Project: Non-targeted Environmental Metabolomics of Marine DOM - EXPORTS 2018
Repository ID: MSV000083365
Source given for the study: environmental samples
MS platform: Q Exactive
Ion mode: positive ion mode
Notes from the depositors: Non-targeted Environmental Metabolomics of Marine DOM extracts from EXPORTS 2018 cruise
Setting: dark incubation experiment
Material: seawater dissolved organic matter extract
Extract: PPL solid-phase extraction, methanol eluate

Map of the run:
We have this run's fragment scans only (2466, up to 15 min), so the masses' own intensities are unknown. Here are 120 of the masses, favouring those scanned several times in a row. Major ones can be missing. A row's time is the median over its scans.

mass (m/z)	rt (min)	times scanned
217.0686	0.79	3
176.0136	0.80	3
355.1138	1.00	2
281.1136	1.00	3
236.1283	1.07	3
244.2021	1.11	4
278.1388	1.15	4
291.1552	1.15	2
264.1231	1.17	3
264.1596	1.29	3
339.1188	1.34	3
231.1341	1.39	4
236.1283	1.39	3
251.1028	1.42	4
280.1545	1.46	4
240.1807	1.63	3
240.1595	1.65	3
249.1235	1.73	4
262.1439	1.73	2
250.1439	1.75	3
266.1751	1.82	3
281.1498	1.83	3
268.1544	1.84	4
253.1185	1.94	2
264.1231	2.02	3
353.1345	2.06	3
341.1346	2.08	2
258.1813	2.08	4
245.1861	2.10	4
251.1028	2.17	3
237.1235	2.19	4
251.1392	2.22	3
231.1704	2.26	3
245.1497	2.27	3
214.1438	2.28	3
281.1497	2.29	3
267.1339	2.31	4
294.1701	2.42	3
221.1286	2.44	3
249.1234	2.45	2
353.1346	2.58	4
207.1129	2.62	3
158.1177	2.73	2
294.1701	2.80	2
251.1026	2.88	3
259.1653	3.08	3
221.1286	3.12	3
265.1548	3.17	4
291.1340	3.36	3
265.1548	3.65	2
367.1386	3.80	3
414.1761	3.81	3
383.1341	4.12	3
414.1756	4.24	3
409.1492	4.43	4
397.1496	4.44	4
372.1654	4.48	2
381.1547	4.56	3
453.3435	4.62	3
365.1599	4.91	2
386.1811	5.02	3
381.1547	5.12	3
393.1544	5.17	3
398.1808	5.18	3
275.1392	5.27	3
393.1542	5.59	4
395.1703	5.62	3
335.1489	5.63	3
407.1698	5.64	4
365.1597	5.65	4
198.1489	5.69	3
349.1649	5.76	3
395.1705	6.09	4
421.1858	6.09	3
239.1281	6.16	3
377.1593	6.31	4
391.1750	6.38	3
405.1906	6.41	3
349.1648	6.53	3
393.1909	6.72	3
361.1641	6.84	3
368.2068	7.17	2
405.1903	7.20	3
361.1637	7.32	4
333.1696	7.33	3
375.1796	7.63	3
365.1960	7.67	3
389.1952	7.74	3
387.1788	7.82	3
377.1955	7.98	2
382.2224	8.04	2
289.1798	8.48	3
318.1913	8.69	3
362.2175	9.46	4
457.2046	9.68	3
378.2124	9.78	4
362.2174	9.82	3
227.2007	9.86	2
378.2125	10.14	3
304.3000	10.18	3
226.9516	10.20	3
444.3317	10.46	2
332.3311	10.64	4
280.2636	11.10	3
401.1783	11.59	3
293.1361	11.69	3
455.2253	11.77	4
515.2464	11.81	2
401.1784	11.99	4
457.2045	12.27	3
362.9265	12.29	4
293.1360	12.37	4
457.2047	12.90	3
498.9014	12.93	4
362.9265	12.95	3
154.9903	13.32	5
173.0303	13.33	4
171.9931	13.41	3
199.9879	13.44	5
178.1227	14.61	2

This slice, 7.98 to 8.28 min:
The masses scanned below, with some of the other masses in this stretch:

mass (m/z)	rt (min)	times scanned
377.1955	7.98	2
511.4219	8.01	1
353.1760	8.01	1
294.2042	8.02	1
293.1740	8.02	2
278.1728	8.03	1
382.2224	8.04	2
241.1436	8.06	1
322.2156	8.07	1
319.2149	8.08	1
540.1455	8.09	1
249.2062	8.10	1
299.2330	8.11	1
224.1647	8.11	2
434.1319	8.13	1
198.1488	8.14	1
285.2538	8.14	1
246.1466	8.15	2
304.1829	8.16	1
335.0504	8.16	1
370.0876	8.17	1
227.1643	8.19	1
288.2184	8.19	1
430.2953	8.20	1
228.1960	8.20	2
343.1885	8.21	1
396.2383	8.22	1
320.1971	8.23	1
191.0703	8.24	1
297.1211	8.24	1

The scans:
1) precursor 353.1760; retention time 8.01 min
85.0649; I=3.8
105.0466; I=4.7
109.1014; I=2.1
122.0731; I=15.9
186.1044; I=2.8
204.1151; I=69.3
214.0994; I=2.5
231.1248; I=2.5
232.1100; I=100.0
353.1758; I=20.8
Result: C16H31Cl2N2O2+; most likely C16H30Cl2N2O2 as [M+H]+. No structure assigned. (p = 0.87).
Structure candidates for C16H30Cl2N2O2 [M+H]+, most likely first:
  O=C(CCCCC(=O)NCCCCCCl)NCCCCCCl (in silico) 0.14
  none of these 0.86
Annotated peaks:
  m/z 353.1758 C16H31Cl2N2O2+ (precursor)
  m/z 232.1100 C11H19ClNO2+
  m/z 204.1151 C10H19ClNO+
  m/z 122.0731 C5H13ClN+
  m/z 105.0466 C5H10Cl+

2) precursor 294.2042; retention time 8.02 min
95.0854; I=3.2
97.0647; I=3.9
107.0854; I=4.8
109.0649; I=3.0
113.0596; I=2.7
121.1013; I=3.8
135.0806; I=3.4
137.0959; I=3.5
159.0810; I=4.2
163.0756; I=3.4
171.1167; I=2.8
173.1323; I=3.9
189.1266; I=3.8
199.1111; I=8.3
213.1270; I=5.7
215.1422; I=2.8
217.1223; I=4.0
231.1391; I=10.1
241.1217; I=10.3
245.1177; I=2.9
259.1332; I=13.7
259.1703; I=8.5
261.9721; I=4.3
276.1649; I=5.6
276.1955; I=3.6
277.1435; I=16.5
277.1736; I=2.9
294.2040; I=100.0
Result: The ion is C15H29NNaO3+. Another ion of the same compound would help confirm this.

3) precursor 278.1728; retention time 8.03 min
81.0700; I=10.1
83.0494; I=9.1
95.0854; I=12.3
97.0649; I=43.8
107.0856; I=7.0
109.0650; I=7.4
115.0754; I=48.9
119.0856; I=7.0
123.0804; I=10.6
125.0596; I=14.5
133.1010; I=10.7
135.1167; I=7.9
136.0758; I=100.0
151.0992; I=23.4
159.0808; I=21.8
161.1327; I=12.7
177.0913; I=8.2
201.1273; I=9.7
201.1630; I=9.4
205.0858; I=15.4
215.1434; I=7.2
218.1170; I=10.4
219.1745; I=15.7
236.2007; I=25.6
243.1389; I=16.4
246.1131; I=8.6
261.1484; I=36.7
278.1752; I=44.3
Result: Best ion formula, uncertain: C16H24NO3+. (p = 0.79).
Annotated peaks:
  m/z 278.1752 C16H24NO3+ (precursor)
  m/z 261.1484 C16H21O3+ (NH3 lost)
  m/z 243.1389 C16H19O2+ (H2O + NH3 lost)
  m/z 219.1745 C15H23O+ (CHNO2 lost)
  m/z 218.1170 C13H16NO2+ (C3H8O lost)
  m/z 215.1434 C15H19O+ (CH5NO2 lost)
  m/z 205.0858 C12H13O3+ (C4H11N lost)
  m/z 201.1630 C15H21+ (CH3NO3 lost)
  m/z 201.1273 C14H17O+ (C2H7NO2 lost)
  m/z 177.0913 C11H13O2+
  m/z 161.1327 C12H17+
  m/z 159.0808 C11H11O+
  m/z 151.0992 C9H13NO+•
  m/z 136.0758 C8H10NO+
  m/z 135.1167 C10H15+
  m/z 133.1010 C10H13+
  m/z 125.0596 C7H9O2+
  m/z 119.0856 C9H11+
  m/z 115.0754 C6H11O2+
  m/z 109.0650 C7H9O+
  m/z 107.0856 C8H11+
  m/z 97.0649 C6H9O+
  m/z 95.0854 C7H11+
  m/z 83.0494 C5H7O+
  m/z 81.0700 C6H9+

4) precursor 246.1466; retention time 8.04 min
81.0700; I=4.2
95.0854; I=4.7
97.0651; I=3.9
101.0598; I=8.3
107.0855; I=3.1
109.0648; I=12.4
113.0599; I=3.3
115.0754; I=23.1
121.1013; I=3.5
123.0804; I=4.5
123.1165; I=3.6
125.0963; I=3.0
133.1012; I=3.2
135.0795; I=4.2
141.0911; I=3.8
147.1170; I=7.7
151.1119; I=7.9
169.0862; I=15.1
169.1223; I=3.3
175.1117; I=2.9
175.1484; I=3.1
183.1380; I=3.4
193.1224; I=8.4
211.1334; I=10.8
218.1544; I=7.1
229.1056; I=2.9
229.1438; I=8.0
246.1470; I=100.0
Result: Best ion formula, uncertain: C13H21NNaO2+. (p = 0.75).
Annotated peaks:
  m/z 246.1470 C13H21NNaO2+ (precursor)
  m/z 229.1438 C13H20NNaO+•
  m/z 193.1224 C12H17O2+ (CH4NNa lost)
  m/z 183.1380 C11H19O2+ (C2H2NNa lost)
  m/z 175.1484 C13H19+ (H2NNaO2 lost)
  m/z 175.1117 C12H15O+
  m/z 169.1223 C10H17O2+ (C3H4NNa lost)
  m/z 151.1119 C10H15O+ (C3H6NNaO lost)
  m/z 147.1170 C11H15+ (C2H6NNaO2 lost)
  m/z 141.0911 C8H13O2+
  m/z 133.1012 C10H13+
  m/z 125.0963 C8H13O+
  m/z 123.1165 C9H15+
  m/z 121.1013 C9H13+
  m/z 115.0754 C6H11O2+
  m/z 113.0599 C6H9O2+
  m/z 109.0648 C7H9O+
  m/z 107.0855 C8H11+
  m/z 101.0598 C5H9O2+
  m/z 97.0651 C6H9O+
  m/z 95.0854 C7H11+
  m/z 81.0700 C6H9+

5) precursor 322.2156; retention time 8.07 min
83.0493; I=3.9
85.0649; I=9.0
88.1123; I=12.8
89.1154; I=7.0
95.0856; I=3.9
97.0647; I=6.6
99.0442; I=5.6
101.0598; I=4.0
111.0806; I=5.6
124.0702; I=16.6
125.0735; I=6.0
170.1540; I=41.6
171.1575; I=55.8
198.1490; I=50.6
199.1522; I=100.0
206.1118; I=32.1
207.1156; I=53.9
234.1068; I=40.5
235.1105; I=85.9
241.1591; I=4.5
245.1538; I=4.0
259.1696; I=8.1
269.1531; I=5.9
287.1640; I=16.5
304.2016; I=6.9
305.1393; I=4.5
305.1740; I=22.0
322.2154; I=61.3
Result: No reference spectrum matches. No formula scored well. Low-mass fragments fit 170.1540 C10H20NO+, 111.0806 C7H11O+, 99.0442 C5H7O2+, 97.0647 C6H9O+, 88.1123 C5H14N+, 85.0649 C5H9O+.

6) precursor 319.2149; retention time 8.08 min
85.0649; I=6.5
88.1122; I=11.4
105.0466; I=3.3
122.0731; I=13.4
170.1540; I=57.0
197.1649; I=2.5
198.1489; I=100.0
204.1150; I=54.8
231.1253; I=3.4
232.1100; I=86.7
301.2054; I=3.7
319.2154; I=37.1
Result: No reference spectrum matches. Tentative formulas, best first: C16H32ClN2O2+, score 0.14. Low-mass fragments fit 170.1540 C10H20NO+, 88.1122 C5H14N+, 85.0649 C5H9O+.

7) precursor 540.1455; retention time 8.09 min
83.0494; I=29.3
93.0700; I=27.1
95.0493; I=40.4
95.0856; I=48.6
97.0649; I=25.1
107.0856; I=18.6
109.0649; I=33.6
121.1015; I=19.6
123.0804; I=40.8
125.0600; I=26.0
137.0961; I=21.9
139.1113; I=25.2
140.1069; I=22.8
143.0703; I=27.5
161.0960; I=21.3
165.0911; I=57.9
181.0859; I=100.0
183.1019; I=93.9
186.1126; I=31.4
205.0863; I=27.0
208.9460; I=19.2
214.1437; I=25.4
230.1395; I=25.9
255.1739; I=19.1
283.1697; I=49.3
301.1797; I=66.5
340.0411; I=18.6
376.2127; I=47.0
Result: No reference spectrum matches. Tentative formulas, best first: C24H31NO9PS+, score 0.51. The first would be C24H30NO9PS as [M+H]+. If C24H31NO9PS+: peaks explained: 376.2127 C21H30NO5+, 340.0411 C14H15NO5PS+, 301.1797 C19H25O3+, 283.1697 C19H23O2+, 255.1739 C18H23O+, 230.1395 C11H20NO4+, 214.1437 C11H20NO3+, 205.0863 C12H13O3+, 186.1126 C9H16NO3+, 183.1019 C10H15O3+, 181.0859 C10H13O3+, 165.0911 C10H13O2+, 161.0960 C11H13O+, 143.0703 C7H11O3+, 140.1069 C8H14NO+, 139.1113 C9H15O+, 137.0961 C9H13O+, 125.0600 C7H9O2+, 121.1015 C9H13+, 109.0649 C7H9O+, 107.0856 C8H11+, 97.0649 C6H9O+, 95.0856 C7H11+, 95.0493 C6H7O+, 93.0700 C7H9+, 83.0494 C5H7O+.

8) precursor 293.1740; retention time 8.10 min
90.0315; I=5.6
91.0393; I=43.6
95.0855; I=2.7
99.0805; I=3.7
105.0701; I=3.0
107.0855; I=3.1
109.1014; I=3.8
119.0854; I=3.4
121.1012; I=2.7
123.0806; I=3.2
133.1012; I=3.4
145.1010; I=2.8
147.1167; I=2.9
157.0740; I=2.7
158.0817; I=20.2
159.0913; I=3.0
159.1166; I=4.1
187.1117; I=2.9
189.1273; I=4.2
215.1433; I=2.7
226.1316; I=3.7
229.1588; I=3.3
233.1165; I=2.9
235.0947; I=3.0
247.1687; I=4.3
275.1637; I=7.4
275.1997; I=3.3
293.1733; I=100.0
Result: The ion is C17H25O4+. A better scan would help confirm this. (p = 0.91).
Annotated peaks:
  m/z 293.1733 C17H25O4+ (precursor)
  m/z 275.1637 C17H23O3+ (H2O lost)
  m/z 247.1687 C16H23O2+ (CH2O2 lost)
  m/z 233.1165 C14H17O3+ (C3H8O lost)
  m/z 229.1588 C16H21O+ (CH2O2 + H2O lost)
  m/z 215.1433 C15H19O+ (C2H6O3 lost)
  m/z 189.1273 C13H17O+
  m/z 187.1117 C13H15O+
  m/z 159.1166 C12H15+
  m/z 147.1167 C11H15+
  m/z 145.1010 C11H13+
  m/z 133.1012 C10H13+
  m/z 121.1012 C9H13+
  m/z 119.0854 C9H11+
  m/z 109.1014 C8H13+
  m/z 107.0855 C8H11+
  m/z 105.0701 C8H9+
  m/z 99.0805 C6H11O+
  m/z 95.0855 C7H11+
  m/z 91.0393 C3H7O3+

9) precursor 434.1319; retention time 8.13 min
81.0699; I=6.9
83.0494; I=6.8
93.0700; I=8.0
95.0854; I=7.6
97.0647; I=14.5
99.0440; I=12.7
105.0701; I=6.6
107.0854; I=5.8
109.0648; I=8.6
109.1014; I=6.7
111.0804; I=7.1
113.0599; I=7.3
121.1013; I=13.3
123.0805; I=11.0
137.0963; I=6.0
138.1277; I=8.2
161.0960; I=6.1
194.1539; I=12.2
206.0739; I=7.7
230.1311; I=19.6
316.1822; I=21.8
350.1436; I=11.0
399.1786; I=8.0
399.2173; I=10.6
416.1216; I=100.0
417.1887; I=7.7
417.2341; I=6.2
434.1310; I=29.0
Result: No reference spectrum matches. No formula scored well. Mass differences fit H2O to 416.1216. Low-mass fragments fit 138.1277 C9H16N+, 137.0963 C9H13O+, 121.1013 C9H13+, 113.0599 C6H9O2+, 111.0804 C7H11O+, 109.1014 C8H13+, 109.0648 C7H9O+, 107.0854 C8H11+, 105.0701 C8H9+, 99.0440 C5H7O2+, 97.0647 C6H9O+, 95.0854 C7H11+, 93.0700 C7H9+, 83.0494 C5H7O+, 81.0699 C6H9+.

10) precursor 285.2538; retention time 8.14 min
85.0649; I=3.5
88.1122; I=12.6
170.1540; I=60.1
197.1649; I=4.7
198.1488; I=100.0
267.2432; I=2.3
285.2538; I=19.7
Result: Tentatively N,N'-dipentylhexanediamide, CCCCCNC(=O)CCCCC(=O)NCCCCC (C16H32N2O2, [M+H]+). (p = 0.59). Class: Fatty Acyls.
Structure candidates for C16H32N2O2 [M+H]+, most likely first:
  N,N'-dipentylhexanediamide, CCCCCNC(=O)CCCCC(=O)NCCCCC 0.59
  N,N'-bis(3-methylbutyl)hexanediamide, CC(C)CCNC(=O)CCCCC(=O)NCCC(C)C 0.06
  none of these 0.35
Annotated peaks:
  m/z 285.2538 C16H33N2O2+ (precursor)
  m/z 198.1488 C11H20NO2+ (C5H13N lost)
  m/z 197.1649 C11H21N2O+ (C5H12O lost)
  m/z 170.1540 C10H20NO+
  m/z 88.1122 C5H14N+

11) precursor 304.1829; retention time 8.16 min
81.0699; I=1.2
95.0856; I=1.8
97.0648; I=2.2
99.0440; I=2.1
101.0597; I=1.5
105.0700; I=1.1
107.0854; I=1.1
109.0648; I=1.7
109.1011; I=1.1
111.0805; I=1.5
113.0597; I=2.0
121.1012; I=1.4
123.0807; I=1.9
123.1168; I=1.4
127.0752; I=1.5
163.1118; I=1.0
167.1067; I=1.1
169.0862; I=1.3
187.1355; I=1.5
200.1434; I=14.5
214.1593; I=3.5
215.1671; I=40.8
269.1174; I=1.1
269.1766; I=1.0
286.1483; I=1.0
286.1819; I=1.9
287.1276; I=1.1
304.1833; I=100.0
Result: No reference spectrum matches. Tentative formulas, best first: C19H27ClN+, score 0.16. Low-mass fragments fit 99.0440 C5H7O2+, 97.0648 C6H9O+.

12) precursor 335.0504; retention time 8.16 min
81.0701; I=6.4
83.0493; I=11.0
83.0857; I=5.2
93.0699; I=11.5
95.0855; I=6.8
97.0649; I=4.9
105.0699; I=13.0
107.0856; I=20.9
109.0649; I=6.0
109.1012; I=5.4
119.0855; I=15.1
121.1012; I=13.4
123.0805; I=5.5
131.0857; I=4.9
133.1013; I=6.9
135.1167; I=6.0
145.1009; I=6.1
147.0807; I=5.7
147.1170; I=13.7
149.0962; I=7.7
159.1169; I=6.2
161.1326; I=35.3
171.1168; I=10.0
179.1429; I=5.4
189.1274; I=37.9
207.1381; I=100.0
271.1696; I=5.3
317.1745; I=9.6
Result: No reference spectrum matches. No formula scored well. Low-mass fragments fit 133.1013 C10H13+, 121.1012 C9H13+, 119.0855 C9H11+, 109.1012 C8H13+, 109.0649 C7H9O+, 107.0856 C8H11+, 105.0699 C8H9+, 95.0855 C7H11+, 93.0699 C7H9+, 83.0857 C6H11+, 83.0493 C5H7O+, 81.0701 C6H9+.

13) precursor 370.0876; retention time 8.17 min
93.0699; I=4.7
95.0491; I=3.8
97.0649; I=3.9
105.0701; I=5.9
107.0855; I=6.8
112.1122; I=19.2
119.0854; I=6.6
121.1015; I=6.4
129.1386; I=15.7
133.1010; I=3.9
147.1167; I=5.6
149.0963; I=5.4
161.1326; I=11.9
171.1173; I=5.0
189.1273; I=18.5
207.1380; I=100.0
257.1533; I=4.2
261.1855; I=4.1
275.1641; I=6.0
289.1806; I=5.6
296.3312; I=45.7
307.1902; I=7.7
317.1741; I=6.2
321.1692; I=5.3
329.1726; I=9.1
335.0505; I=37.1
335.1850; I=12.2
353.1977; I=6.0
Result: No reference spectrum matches. No formula scored well. Mass differences fit H2O + NH3 to 335.0505. Low-mass fragments fit 161.1326 C12H17+, 149.0963 C10H13O+, 147.1167 C11H15+, 129.1386 C7H17N2+, 121.1015 C9H13+, 119.0854 C9H11+, 112.1122 C7H14N+, 107.0855 C8H11+, 105.0701 C8H9+.

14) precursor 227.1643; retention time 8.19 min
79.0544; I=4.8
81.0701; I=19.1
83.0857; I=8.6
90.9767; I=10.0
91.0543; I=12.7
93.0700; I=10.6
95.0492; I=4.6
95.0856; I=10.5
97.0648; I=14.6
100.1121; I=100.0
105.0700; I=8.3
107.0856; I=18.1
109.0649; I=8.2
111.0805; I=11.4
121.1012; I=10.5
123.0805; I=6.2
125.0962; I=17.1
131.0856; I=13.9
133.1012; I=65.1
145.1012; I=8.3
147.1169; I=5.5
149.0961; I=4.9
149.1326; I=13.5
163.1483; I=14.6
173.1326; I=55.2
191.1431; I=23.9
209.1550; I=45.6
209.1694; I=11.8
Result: C13H23O3+; most likely C13H22O3 as [M+H]+. No structure assigned. (p = 0.86).
Annotated peaks:
  m/z 191.1431 C13H19O+ (2 H2O lost)
  m/z 173.1326 C13H17+ (3 H2O lost)
  m/z 163.1483 C12H19+ (CH2O2 + H2O lost)
  m/z 149.1326 C11H17+ (C2H6O3 lost)
  m/z 149.0961 C10H13O+
  m/z 147.1169 C11H15+
  m/z 145.1012 C11H13+
  m/z 133.1012 C10H13+
  m/z 131.0856 C10H11+
  m/z 125.0962 C8H13O+
  m/z 121.1012 C9H13+
  m/z 111.0805 C7H11O+
  m/z 109.0649 C7H9O+
  m/z 107.0856 C8H11+
  m/z 105.0700 C8H9+
  m/z 97.0648 C6H9O+
  m/z 95.0856 C7H11+
  m/z 95.0492 C6H7O+
  m/z 93.0700 C7H9+
  m/z 91.0543 C7H7+
  m/z 83.0857 C6H11+
  m/z 81.0701 C6H9+
  m/z 79.0544 C6H7+

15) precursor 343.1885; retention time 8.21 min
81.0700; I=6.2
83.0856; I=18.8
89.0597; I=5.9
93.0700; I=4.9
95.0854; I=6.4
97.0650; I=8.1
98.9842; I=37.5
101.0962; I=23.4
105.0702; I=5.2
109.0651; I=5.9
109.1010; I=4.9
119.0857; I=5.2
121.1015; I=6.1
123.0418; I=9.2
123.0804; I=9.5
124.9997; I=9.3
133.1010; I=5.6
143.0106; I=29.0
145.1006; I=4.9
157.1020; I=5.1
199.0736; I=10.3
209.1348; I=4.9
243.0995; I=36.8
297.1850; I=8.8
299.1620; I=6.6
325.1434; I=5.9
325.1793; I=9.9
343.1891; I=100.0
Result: Tentatively bis(2-butoxyethyl) 2-hydroxyethyl phosphate, CCCCOCCOP(=O)(OCCO)OCCOCCCC or a related isomer (C14H31O7P, [M+H]+). A better scan would help confirm this. (p = 0.50).
Structure candidates for C14H31O7P [M+H]+, most likely first:
  bis(2-butoxyethyl) 2-hydroxyethyl phosphate, CCCCOCCOP(=O)(OCCO)OCCOCCCC 0.16
  none of these 0.84
Annotated peaks:
  m/z 343.1891 C14H32O7P+ (precursor)
  m/z 299.1620 C12H28O6P+ (C2H4O lost)
  m/z 243.0995 C8H20O6P+
  m/z 199.0736 C6H16O5P+
  m/z 157.1020 C12H13+
  m/z 145.1006 C11H13+
  m/z 143.0106 C2H8O5P+
  m/z 133.1010 C10H13+
  m/z 124.9997 C2H6O4P+
  m/z 121.1015 C9H13+
  m/z 119.0857 C9H11+
  m/z 109.1010 C8H13+
  m/z 109.0651 C7H9O+
  m/z 105.0702 C8H9+
  m/z 101.0962 C6H13O+
  m/z 98.9842 H4O4P+
  m/z 97.0650 C6H9O+
  m/z 95.0854 C7H11+
  m/z 93.0700 C7H9+
  m/z 89.0597 C4H9O2+
  m/z 83.0856 C6H11+
  m/z 81.0700 C6H9+

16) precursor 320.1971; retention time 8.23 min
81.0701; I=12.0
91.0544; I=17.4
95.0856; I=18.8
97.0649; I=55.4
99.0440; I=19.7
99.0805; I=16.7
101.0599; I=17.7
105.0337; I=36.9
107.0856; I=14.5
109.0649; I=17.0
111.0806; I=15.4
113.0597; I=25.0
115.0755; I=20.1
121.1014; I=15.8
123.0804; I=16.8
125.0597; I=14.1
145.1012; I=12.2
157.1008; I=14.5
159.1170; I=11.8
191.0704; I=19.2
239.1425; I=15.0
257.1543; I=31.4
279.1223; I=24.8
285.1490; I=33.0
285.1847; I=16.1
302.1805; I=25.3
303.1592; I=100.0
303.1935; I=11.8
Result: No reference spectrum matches. No formula scored well. Low-mass fragments fit 159.1170 C12H15+, 157.1008 C12H13+, 145.1012 C11H13+, 125.0597 C7H9O2+, 121.1014 C9H13+, 115.0755 C6H11O2+, 113.0597 C6H9O2+, 111.0806 C7H11O+, 109.0649 C7H9O+, 107.0856 C8H11+, 101.0599 C5H9O2+, 99.0805 C6H11O+, 99.0440 C5H7O2+, 97.0649 C6H9O+, 95.0856 C7H11+, 91.0544 C7H7+, 81.0701 C6H9+. Possible markers: 91.0544 (benzyl or tropylium).

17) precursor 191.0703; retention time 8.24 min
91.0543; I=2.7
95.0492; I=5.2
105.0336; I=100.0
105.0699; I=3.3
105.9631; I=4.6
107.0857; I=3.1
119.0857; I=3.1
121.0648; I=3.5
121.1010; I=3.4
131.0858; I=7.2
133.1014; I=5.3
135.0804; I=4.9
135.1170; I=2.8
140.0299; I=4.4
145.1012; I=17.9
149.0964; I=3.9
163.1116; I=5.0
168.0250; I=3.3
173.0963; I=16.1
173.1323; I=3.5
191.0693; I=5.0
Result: Best ion formula, uncertain: C11H11O3+. (p = 0.72).
Annotated peaks:
  m/z 191.0693 C11H11O3+ (precursor)
  m/z 135.0804 C9H11O+ (C2O2 lost)
  m/z 105.0336 C7H5O+ (C4H6O2 lost)
  m/z 95.0492 C6H7O+ (C5H4O2 lost)

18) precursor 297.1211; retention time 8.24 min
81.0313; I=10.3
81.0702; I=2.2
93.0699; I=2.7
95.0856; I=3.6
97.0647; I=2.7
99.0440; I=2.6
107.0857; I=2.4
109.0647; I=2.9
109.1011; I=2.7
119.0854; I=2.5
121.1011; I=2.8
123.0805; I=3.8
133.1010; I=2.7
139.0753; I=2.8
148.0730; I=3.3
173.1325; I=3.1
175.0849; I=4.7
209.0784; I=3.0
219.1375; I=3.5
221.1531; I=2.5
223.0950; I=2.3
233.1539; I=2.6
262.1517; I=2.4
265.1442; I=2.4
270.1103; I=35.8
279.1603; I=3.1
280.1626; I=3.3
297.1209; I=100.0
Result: C15H18N2NaO3+; most likely C15H18N2O3 as [M+Na]+. No structure assigned. (p = 0.94). Class: Benzene and substituted derivatives.
Annotated peaks:
  m/z 297.1209 C15H18N2NaO3+ (precursor)
  m/z 270.1103 C14H17NNaO3+ (HCN lost)
  m/z 175.0849 C8H12N2NaO+
  m/z 173.1325 C13H17+
  m/z 148.0730 C7H11NNaO+
  m/z 139.0753 C8H11O2+
  m/z 133.1010 C10H13+
  m/z 121.1011 C9H13+
  m/z 119.0854 C9H11+
  m/z 109.1011 C8H13+
  m/z 109.0647 C7H9O+
  m/z 107.0857 C8H11+
  m/z 99.0440 C5H7O2+
  m/z 97.0647 C6H9O+
  m/z 95.0856 C7H11+
  m/z 93.0699 C7H9+
  m/z 81.0702 C6H9+
  m/z 81.0313 C3H6NaO+

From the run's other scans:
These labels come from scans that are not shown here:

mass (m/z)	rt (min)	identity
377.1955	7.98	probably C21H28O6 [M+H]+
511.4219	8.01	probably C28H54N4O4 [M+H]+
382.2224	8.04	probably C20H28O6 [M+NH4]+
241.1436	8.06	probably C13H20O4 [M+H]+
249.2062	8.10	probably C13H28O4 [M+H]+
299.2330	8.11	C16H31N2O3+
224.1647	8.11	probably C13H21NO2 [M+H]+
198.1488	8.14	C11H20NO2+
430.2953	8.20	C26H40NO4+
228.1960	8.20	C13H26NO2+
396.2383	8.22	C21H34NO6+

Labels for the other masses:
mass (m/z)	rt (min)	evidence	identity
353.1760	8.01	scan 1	probably C16H30Cl2N2O2 [M+H]+
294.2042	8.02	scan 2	probably C15H29NNaO3+
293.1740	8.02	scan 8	probably C17H25O4+
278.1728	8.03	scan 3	tentatively C16H24NO3+
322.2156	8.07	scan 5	not assigned
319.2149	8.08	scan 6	not assigned
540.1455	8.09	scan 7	not assigned
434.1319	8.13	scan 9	not assigned
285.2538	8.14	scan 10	tentatively N,N'-dipentylhexanediamide, C16H32N2O2 [M+H]+, usually a lab contaminant
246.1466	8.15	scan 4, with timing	probably [M+Na]+ of the molecule that gives 224.1647 (C13H21NO2)
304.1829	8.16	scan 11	not assigned
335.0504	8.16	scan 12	not assigned
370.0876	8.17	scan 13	not assigned
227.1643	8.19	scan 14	probably C13H22O3 [M+H]+
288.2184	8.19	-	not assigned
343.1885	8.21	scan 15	tentatively bis(2-butoxyethyl) 2-hydroxyethyl phosphate or an isomer, C14H31O7P [M+H]+, usually a lab contaminant
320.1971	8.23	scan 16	not assigned
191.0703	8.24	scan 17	tentatively C11H11O3+
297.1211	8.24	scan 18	probably C15H18N2O3 [M+Na]+

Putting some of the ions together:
- At 8.11 min, 2 masses probably come from one molecule, C13H21NO2: 224.1647 [M+H]+ and 246.1466 [M+Na]+.